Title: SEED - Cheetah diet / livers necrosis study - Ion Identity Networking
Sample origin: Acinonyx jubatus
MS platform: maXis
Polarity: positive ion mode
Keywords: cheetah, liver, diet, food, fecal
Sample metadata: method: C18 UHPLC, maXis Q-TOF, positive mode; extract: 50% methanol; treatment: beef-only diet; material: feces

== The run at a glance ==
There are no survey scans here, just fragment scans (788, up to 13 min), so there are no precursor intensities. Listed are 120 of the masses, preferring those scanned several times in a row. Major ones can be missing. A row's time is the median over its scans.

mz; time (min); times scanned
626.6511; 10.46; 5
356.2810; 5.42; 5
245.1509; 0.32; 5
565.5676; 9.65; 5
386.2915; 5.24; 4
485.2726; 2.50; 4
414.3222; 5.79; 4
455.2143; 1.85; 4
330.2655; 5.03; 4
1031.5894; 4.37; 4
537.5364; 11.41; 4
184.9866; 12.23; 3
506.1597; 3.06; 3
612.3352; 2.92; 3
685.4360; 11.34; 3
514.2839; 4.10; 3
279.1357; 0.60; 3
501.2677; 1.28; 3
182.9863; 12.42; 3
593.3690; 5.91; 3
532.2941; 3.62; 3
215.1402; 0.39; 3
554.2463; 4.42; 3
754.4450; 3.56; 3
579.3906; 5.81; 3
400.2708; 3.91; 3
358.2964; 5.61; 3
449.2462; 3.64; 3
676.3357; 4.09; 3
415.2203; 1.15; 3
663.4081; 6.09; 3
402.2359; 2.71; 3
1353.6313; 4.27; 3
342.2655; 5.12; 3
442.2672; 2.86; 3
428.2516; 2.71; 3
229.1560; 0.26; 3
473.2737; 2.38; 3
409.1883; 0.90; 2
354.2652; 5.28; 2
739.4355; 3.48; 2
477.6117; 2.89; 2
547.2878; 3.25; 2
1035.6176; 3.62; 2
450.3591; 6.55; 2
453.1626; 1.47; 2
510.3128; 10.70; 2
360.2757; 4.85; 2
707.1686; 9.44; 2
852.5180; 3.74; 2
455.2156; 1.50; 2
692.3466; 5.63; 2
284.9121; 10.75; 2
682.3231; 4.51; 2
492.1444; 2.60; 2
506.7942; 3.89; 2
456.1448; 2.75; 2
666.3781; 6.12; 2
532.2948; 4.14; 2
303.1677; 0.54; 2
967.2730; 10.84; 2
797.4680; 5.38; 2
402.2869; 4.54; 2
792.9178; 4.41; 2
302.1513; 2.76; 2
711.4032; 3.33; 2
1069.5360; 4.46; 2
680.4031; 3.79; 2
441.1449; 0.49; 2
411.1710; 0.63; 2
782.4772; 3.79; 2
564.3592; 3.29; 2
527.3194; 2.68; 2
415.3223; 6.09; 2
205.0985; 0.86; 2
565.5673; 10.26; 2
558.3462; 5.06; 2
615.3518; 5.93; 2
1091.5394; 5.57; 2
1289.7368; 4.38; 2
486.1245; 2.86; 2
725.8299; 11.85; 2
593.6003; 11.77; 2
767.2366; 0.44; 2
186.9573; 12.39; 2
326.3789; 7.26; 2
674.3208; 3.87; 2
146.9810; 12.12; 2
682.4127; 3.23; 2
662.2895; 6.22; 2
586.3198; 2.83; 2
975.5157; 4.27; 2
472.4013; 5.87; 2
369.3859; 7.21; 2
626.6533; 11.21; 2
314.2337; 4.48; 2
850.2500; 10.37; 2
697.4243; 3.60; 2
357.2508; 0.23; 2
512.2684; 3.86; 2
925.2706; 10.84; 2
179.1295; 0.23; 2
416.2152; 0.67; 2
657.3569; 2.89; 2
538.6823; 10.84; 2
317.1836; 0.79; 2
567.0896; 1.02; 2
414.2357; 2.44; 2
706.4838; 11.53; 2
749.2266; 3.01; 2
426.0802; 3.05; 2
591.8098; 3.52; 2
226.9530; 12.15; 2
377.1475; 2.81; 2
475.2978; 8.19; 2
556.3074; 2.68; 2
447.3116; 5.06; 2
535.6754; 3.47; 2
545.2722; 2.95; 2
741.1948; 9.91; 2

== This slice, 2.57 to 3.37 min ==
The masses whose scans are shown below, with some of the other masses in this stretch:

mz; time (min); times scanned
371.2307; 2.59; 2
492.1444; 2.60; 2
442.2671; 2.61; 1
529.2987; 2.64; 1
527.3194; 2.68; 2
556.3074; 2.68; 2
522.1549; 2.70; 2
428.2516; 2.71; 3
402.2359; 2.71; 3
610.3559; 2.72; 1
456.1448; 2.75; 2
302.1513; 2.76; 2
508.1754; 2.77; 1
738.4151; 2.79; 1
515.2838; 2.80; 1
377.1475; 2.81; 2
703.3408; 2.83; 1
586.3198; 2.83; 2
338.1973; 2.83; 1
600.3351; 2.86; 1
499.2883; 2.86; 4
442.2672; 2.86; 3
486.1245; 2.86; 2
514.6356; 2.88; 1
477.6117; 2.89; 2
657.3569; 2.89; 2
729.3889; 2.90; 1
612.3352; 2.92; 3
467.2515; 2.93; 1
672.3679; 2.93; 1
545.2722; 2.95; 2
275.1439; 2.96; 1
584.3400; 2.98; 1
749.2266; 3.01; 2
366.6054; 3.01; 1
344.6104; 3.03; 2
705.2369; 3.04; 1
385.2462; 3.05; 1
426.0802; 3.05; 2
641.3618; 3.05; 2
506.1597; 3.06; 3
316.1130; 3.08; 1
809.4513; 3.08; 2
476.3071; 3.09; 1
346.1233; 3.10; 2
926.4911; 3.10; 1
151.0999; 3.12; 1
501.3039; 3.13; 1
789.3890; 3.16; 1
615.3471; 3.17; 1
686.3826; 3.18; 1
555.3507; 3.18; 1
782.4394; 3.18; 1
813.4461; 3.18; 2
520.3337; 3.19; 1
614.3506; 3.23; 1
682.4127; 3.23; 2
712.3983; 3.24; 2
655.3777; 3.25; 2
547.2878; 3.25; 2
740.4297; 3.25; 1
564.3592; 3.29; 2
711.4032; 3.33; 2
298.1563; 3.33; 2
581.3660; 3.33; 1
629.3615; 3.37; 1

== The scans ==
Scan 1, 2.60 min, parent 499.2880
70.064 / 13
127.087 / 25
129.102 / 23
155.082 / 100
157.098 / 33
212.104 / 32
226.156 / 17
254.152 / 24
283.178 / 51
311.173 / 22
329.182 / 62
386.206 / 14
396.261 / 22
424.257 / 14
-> [M+H]+ of C22H38N6O7; a weak lead is CC(NC(=O)C(NC(=O)CNC(=O)C1CCCN1C(=O)C(N)C(C)C)C(C)C)C(=O)NCC(=O)O or something close to it. Estimated probability 0.51. Class: Polypeptides.
Assigned peaks: 70.064 C4H8N+; 127.087 C6H11N2O+; 129.102 C6H13N2O+; 155.082 C7H11N2O2+; 157.098 C7H13N2O2+; 212.104 C9H14N3O3+; 226.156 C11H20N3O2+; 254.152 C12H20N3O3+; 311.173 C14H23N4O4+; 396.261 C19H34N5O4+; 424.257 C20H34N5O5+

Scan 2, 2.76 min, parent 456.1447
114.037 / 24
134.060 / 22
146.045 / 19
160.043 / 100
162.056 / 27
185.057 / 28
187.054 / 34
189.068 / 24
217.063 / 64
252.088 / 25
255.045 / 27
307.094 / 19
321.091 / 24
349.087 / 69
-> Ion formula probably C19H26N3O8S+. Estimated probability 0.65.
Assigned peaks: 114.037 C5H8NS+; 134.060 C8H8NO+; 146.045 C5H8NO4+; 160.043 C6H10NO2S+; 162.056 C9H8NO2+; 185.057 C7H9N2O4+; 189.068 C10H9N2O2+; 255.045 C10H11N2O4S+; 349.087 C16H17N2O5S+

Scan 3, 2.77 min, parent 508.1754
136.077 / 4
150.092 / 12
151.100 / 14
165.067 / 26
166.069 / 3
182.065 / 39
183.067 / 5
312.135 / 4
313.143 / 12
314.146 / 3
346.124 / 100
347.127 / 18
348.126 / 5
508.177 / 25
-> Ion formula probably C23H30N3O8S+. Estimated probability 0.63.
Assigned peaks: 150.092 C9H12NO+; 165.067 C8H9N2O2+; 182.065 C9H12NOS+; 312.135 C17H18N3O3+; 346.124 C17H20N3O3S+; 508.177 C23H30N3O8S+ precursor
Candidates for C23H29N3O8S [M+H]+, with the chance of each: COc1cc2[nH]c(SCc3ncc(C)c(OC)c3C)nc2cc1OC1OC(CO)C(O)C(O)C1O (in silico), p=0.11; not listed, p=0.89

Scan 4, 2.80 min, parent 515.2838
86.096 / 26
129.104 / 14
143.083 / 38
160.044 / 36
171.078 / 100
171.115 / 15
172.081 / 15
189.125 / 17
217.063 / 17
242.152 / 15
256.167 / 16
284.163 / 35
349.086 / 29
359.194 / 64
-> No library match. No confident formula. Small ions: 86.096 C5H12N+. Possible markers: 86.096 (leucine or isoleucine immonium).

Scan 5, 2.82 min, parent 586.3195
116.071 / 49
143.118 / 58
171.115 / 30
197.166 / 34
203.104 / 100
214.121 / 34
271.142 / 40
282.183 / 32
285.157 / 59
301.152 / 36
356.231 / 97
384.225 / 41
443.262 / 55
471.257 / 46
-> C25H44N7O9+; most likely C25H43N7O9 as [M+H]+. No structure assigned. Estimated probability 0.76.
Assigned peaks: 116.071 C5H10NO2+; 143.118 C7H15N2O+; 171.115 C8H15N2O2+; 197.166 C11H21N2O+; 214.121 C9H16N3O3+; 282.183 C14H24N3O3+

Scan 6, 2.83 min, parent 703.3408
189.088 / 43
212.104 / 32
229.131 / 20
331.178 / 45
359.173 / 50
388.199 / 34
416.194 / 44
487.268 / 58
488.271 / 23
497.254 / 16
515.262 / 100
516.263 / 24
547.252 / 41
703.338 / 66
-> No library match. No confident formula.

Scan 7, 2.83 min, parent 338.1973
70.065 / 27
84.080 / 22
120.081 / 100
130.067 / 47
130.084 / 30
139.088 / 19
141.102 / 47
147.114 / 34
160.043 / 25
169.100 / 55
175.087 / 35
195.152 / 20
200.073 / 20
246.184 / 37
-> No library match. No confident formula. Small ions: 130.067 C9H8N+, 84.080 C5H10N+, 70.065 C4H8N+. Possible markers: 130.067 (indole methylene), 84.080 (lysine or pipecolate immonium), 70.065 (proline immonium).

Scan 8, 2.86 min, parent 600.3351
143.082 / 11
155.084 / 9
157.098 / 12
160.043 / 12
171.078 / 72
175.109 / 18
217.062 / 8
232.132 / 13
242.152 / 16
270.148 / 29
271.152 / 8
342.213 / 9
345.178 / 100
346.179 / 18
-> C26H46N7O9+; most likely C26H45N7O9 as [M+H]+. No structure assigned. Estimated probability 0.76.
Assigned peaks: 143.082 C6H11N2O2+; 155.084 C7H11N2O2+; 157.098 C7H13N2O2+; 171.078 C7H11N2O3+; 175.109 C7H15N2O3+; 217.062 C11H9N2O3+; 242.152 C11H20N3O3+

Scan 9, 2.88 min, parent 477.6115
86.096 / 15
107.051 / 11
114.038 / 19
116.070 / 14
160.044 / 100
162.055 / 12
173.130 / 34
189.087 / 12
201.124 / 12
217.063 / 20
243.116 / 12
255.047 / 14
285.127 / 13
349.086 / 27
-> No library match. No confident formula. Small ions: 116.070 C5H10NO2+, 86.096 C5H12N+.

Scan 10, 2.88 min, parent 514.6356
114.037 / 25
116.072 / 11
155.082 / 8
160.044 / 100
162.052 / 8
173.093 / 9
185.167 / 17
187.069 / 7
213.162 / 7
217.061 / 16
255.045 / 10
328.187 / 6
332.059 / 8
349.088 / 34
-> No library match. No confident formula. Small ions: 116.072 C5H10NO2+.

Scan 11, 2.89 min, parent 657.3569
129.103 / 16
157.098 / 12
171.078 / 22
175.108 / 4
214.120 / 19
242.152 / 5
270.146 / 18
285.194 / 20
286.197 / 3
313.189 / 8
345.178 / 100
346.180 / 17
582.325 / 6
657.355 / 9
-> Ion formula probably C28H49N8O10+. Estimated probability 0.66.
Assigned peaks: 129.103 C6H13N2O+; 157.098 C7H13N2O2+; 171.078 C7H11N2O3+; 175.108 C7H15N2O3+; 214.120 C9H16N3O3+; 242.152 C11H20N3O3+; 285.194 C13H25N4O3+; 582.325 C26H44N7O8+; 657.355 C28H49N8O10+ precursor

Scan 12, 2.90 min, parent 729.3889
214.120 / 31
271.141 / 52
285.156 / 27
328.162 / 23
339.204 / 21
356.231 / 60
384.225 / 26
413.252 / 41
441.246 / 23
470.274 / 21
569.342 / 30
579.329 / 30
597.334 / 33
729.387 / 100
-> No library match. No confident formula.

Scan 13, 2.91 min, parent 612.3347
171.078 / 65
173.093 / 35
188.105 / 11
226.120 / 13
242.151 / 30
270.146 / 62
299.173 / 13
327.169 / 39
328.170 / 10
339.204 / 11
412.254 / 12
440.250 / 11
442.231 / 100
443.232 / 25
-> Ion formula probably C27H46N7O9+. Estimated probability 0.69.
Assigned peaks: 171.078 C7H11N2O3+; 173.093 C7H13N2O3+; 226.120 C10H16N3O3+; 242.151 C11H20N3O3+

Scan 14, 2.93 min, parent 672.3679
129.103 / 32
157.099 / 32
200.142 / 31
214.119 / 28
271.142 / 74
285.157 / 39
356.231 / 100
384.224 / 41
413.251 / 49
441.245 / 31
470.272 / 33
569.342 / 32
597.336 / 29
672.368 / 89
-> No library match. Ranked ion formulas (unconfirmed): C39H50N3O7+, score 0.13. Precursor loses C2H5NO2 to 597.336.

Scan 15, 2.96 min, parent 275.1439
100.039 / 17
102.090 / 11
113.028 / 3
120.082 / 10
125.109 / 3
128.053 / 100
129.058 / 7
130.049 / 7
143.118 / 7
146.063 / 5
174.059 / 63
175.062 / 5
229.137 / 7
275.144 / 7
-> Ion formula probably C12H23N2O3S+. Estimated probability 0.61.
Assigned peaks: 100.039 C4H6NO2+; 102.090 C5H12NO+; 120.082 C8H10N+; 128.053 C6H10NS+; 143.118 C7H15N2O+; 146.063 C6H12NOS+; 174.059 C7H12NO2S+; 229.137 C11H21N2OS+; 275.144 C12H23N2O3S+ precursor

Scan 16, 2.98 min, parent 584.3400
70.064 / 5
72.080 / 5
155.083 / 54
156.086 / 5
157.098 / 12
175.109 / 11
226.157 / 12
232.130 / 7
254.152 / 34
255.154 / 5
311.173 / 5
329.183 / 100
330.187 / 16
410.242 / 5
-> C26H46N7O8+; most likely C26H45N7O8 as [M+H]+. No structure assigned. Estimated probability 0.89. Class: Polypeptides.
Assigned peaks: 70.064 C4H8N+; 72.080 C4H10N+; 155.083 C7H11N2O2+; 157.098 C7H13N2O2+; 175.109 C7H15N2O3+; 226.157 C11H20N3O2+; 254.152 C12H20N3O3+; 329.183 C14H25N4O5+
Candidates for C26H45N7O8 [M+H]+, with the chance of each: CC(C)C(NC(=O)CNC(=O)C1CCCN1C(=O)C(NC(=O)C(NC(=O)CN)C(C)C)C(C)C)C(=O)NCC(=O)O (in silico), p=0.15; not listed, p=0.85

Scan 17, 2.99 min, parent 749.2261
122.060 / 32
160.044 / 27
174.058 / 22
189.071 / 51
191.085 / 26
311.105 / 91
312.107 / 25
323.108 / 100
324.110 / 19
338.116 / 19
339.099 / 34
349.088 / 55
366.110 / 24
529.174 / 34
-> C32H41N6O11S2+; most likely C32H40N6O11S2 as [M+H]+. No structure assigned. Estimated probability 0.89.
Assigned peaks: 122.060 C7H8NO+; 160.044 C6H10NO2S+; 174.058 C7H12NO2S+
Candidates for C32H40N6O11S2 [M+H]+, with the chance of each: CC1(C)SC(C(NC(=O)C(NC(=O)C(NC(=O)C(N)c2ccc(O)cc2)C2NC(C(=O)O)C(C)(C)S2)c2ccc(O)cc2)C(=O)O)NC1C(=O)O, p=0.35; CC1(C)SC(CNC(=O)C(NC(=O)C(NC(=O)C(NC(=O)O)c2ccc(O)cc2)C2NC(C(=O)O)C(C)(C)S2)c2ccc(O)cc2)NC1C(=O)O (in silico), p=0.06; CC1(C)SC(CN(C(=O)O)C(=O)C(NC(=O)C(NC(=O)C(N)c2ccc(O)cc2)C2NC(C(=O)O)C(C)(C)S2)c2ccc(O)cc2)NC1C(=O)O (in silico), p=0.03; not listed, p=0.56

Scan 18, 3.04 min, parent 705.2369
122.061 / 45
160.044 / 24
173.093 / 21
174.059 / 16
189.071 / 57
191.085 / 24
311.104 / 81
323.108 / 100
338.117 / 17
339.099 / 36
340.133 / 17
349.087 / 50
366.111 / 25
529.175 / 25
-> [M+H]+ of C31H40N6O9S2; a weak lead is CC1(C)SC(CNC(=O)C(NC(=O)C(NC(=O)C(N)c2ccc(O)cc2)C2NC(C(=O)O)C(C)(C)S2)c2ccc(O)cc2)NC1C(=O)O or something close to it. Estimated probability 0.52. Class: Carboxylic acids and derivatives.
Assigned peaks: 122.061 C7H8NO+; 160.044 C6H10NO2S+; 173.093 C7H13N2O3+; 174.059 C7H12NO2S+
Candidates for C31H40N6O9S2 [M+H]+, with the chance of each: CC1(C)SC(CNC(=O)C(NC(=O)C(NC(=O)C(N)c2ccc(O)cc2)C2NC(C(=O)O)C(C)(C)S2)c2ccc(O)cc2)NC1C(=O)O, p=0.39; not listed, p=0.61

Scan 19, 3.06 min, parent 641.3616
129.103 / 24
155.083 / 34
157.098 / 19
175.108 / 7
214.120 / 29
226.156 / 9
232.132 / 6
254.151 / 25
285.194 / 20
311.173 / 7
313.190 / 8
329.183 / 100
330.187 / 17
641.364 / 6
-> [M+H]+ of C28H48N8O9; a weak lead is CC(C)C(NC(=O)CN)C(=O)NCC(=O)NC(C(=O)N1CCCC1C(=O)NCC(=O)NC(C(=O)NCC(=O)O)C(C)C)C(C)C or something close to it. Estimated probability 0.60. Class: Polypeptides.
Assigned peaks: 129.103 C6H13N2O+; 155.083 C7H11N2O2+; 157.098 C7H13N2O2+; 175.108 C7H15N2O3+; 214.120 C9H16N3O3+; 226.156 C11H20N3O2+; 254.151 C12H20N3O3+; 285.194 C13H25N4O3+; 641.364 C28H49N8O9+ precursor

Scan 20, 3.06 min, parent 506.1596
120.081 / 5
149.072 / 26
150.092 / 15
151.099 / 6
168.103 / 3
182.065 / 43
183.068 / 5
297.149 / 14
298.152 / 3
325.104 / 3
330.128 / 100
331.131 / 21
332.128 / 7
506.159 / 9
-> C23H28N3O8S+; most likely C23H27N3O8S as [M+H]+. No structure assigned. Estimated probability 0.77. Class: Benzimidazoles.
Assigned peaks: 120.081 C8H10N+; 149.072 C8H9N2O+; 150.092 C9H12NO+; 182.065 C9H12NOS+; 330.128 C17H20N3O2S+; 506.159 C23H28N3O8S+ precursor

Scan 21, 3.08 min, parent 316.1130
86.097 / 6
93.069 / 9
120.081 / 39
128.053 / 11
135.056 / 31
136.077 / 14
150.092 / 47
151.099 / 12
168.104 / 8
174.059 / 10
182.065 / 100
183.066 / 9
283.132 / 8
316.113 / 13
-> [M+H]+ of C16H17N3O2S, probably 5-O-Desmethyl Omeprazole Sulfide, COc1c(C)cnc(CSc2nc3ccc(O)cc3[nH]2)c1C. Estimated probability 0.75. Class: Benzimidazoles.
Assigned peaks: 86.097 C5H12N+; 93.069 C7H9+; 120.081 C8H10N+; 128.053 C6H10NS+; 135.056 C7H7N2O+ (*c1nc2ccc(O)cc2[nH]1); 136.077 C8H10NO+ (*c1ncc(C)c(OC)c1C); 150.092 C9H12NO+ (*Cc1ncc(C)c(OC)c1C); 168.104 C9H14NO2+; 174.059 C7H12NO2S+; 182.065 C9H12NOS+ (*SCc1ncc(C)c(OC)c1C); 316.113 C16H18N3O2S+ precursor
Candidates for C16H17N3O2S [M+H]+, with the chance of each: 5-O-Desmethyl Omeprazole Sulfide, COc1c(C)cnc(CSc2nc3ccc(O)cc3[nH]2)c1C, p=0.75; not listed, p=0.25

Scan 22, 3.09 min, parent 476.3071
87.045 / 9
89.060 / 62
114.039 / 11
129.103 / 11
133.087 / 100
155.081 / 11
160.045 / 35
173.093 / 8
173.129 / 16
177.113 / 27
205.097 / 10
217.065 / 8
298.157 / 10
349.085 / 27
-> [M+NH4]+ of C20H42O11, probably decaethylene glycol, OCCOCCOCCOCCOCCOCCOCCOCCOCCOCCO. This scan alone may not settle the call. Estimated probability 0.75.
Assigned peaks: 87.045 C4H7O2+; 89.060 C4H9O2+ (*CCOCCO); 133.087 C6H13O3+ (*CCOCCOCCO); 177.113 C8H17O4+ (*CCOCCOCCOCCO)
Candidates for C20H42O11 [M+NH4]+, with the chance of each: decaethylene glycol, OCCOCCOCCOCCOCCOCCOCCOCCOCCOCCO, p=0.75; not listed, p=0.25

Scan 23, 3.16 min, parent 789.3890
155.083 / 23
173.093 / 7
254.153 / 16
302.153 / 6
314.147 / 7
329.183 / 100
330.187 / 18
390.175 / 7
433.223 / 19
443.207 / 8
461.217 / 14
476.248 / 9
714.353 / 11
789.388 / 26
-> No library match. No confident formula. Precursor loses C2H5NO2 to 714.353.

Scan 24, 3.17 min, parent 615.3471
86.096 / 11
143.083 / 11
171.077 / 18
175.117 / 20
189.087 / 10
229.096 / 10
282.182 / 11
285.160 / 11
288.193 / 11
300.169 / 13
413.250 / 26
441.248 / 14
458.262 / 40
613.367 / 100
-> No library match. No confident formula. Small ions: 86.096 C5H12N+.

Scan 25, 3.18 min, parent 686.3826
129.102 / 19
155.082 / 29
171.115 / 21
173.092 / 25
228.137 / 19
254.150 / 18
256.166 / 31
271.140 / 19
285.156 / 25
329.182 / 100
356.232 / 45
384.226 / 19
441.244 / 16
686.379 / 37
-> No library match. No confident formula.

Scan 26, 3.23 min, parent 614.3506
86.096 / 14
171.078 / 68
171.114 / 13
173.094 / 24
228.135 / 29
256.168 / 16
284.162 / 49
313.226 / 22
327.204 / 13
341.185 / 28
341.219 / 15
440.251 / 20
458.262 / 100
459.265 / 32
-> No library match. No confident formula. Small ions: 86.096 C5H12N+.

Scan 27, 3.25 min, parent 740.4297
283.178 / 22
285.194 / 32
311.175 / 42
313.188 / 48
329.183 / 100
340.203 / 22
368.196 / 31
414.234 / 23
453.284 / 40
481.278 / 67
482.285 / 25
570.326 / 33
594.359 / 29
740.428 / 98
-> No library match. No confident formula.

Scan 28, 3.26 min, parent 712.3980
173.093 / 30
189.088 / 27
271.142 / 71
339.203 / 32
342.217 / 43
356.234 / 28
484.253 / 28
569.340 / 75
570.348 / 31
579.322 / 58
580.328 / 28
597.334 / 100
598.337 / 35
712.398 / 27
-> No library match. No confident formula.

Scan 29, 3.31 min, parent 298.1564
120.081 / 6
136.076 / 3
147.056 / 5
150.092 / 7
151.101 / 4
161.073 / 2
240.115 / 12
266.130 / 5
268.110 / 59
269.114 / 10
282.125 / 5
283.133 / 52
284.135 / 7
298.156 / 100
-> [M+H]+ of C17H19N3O2; best candidate, uncertain: COc1ccc2nc(Cc3ncc(C)c(OC)c3C)[nH]c2c1. Estimated probability 0.52.
Assigned peaks: 120.081 C8H10N+; 136.076 C8H10NO+; 147.056 C8H7N2O+; 150.092 C9H12NO+; 240.115 C14H14N3O+; 266.130 C16H16N3O+; 268.110 C15H14N3O2+; 282.125 C16H16N3O2+; 298.156 C17H20N3O2+ precursor
Candidates for C17H19N3O2 [M+H]+, with the chance of each: COc1ccc2nc(Cc3ncc(C)c(OC)c3C)[nH]c2c1, p=0.52; C=C1C(C)=C(OC)C(C)=CN1c1nc2ccc(OC)cc2[nH]1, p=0.16; COc1ccc2c(c1)=NC(C)(c1ncc(C)c(OC)c1C)N=2, p=0.04; not listed, p=0.28

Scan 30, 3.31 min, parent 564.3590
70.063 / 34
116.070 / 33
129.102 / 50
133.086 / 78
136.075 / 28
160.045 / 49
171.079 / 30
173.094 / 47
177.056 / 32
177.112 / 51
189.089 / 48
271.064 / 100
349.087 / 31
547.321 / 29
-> Ion formula C24H54NO13+; adduct and structure open. This scan alone may not settle the call.

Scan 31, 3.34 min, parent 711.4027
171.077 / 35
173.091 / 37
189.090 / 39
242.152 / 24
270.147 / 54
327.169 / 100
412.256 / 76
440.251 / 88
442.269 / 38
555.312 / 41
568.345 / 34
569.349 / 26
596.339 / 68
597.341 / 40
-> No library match. No confident formula.

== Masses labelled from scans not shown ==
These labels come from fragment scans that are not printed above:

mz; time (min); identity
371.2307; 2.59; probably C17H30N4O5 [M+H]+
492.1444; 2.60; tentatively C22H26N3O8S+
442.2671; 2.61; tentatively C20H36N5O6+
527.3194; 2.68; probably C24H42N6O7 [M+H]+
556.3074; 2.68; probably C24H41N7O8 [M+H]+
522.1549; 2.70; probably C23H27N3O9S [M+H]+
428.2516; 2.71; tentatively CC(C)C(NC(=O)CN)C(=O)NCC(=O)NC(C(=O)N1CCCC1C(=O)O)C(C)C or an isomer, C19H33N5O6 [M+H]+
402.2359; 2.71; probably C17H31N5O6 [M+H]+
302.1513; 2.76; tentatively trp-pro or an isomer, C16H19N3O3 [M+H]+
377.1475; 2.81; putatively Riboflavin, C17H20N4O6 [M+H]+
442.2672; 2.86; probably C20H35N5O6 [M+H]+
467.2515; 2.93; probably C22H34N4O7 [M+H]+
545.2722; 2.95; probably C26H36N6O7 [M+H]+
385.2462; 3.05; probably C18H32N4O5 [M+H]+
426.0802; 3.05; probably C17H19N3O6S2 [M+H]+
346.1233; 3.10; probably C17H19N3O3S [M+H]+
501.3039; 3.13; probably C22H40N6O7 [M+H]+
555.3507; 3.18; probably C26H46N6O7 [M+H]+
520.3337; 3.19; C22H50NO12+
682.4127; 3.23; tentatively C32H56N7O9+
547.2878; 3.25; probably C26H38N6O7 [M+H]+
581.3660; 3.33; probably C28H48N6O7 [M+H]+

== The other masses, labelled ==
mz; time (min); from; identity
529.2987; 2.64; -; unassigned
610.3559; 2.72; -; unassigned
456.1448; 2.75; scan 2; tentatively C19H26N3O8S+
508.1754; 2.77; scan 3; tentatively C23H30N3O8S+
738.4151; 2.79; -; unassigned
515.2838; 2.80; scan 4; unassigned
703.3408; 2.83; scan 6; unassigned
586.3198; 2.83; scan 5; probably C25H43N7O9 [M+H]+
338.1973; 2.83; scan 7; unassigned
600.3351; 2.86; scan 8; probably C26H45N7O9 [M+H]+
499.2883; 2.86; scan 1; tentatively CC(NC(=O)C(NC(=O)CNC(=O)C1CCCN1C(=O)C(N)C(C)C)C(C)C)C(=O)NCC(=O)O or an isomer, C22H38N6O7 [M+H]+
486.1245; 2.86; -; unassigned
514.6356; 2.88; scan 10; unassigned
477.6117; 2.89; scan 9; unassigned
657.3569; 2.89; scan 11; tentatively C28H49N8O10+
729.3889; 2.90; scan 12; unassigned
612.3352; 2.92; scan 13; tentatively C27H46N7O9+
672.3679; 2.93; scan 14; unassigned
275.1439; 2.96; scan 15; tentatively C12H23N2O3S+
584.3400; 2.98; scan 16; probably C26H45N7O8 [M+H]+
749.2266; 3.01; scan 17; probably C32H40N6O11S2 [M+H]+
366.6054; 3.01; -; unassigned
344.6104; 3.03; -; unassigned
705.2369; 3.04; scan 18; tentatively CC1(C)SC(CNC(=O)C(NC(=O)C(NC(=O)C(N)c2ccc(O)cc2)C2NC(C(=O)O)C(C)(C)S2)c2ccc(O)cc2)NC1C(=O)O or an isomer, C31H40N6O9S2 [M+H]+
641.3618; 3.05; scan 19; tentatively CC(C)C(NC(=O)CN)C(=O)NCC(=O)NC(C(=O)N1CCCC1C(=O)NCC(=O)NC(C(=O)NCC(=O)O)C(C)C)C(C)C or an isomer, C28H48N8O9 [M+H]+
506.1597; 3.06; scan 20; probably C23H27N3O8S [M+H]+
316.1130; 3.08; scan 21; likely 5-O-Desmethyl Omeprazole Sulfide, C16H17N3O2S [M+H]+
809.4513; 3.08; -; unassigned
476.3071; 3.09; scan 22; likely decaethylene glycol, C20H42O11 [M+NH4]+, usually a lab contaminant
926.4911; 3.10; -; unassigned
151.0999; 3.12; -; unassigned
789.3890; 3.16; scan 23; unassigned
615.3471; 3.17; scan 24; unassigned
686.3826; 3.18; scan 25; unassigned
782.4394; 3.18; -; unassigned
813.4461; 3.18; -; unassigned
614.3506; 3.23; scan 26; unassigned
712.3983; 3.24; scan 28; unassigned
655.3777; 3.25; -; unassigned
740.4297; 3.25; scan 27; unassigned
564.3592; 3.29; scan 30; probably C24H54NO13+
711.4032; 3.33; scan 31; unassigned
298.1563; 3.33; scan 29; tentatively COc1ccc2nc(Cc3ncc(C)c(OC)c3C)[nH]c2c1, C17H19N3O2 [M+H]+
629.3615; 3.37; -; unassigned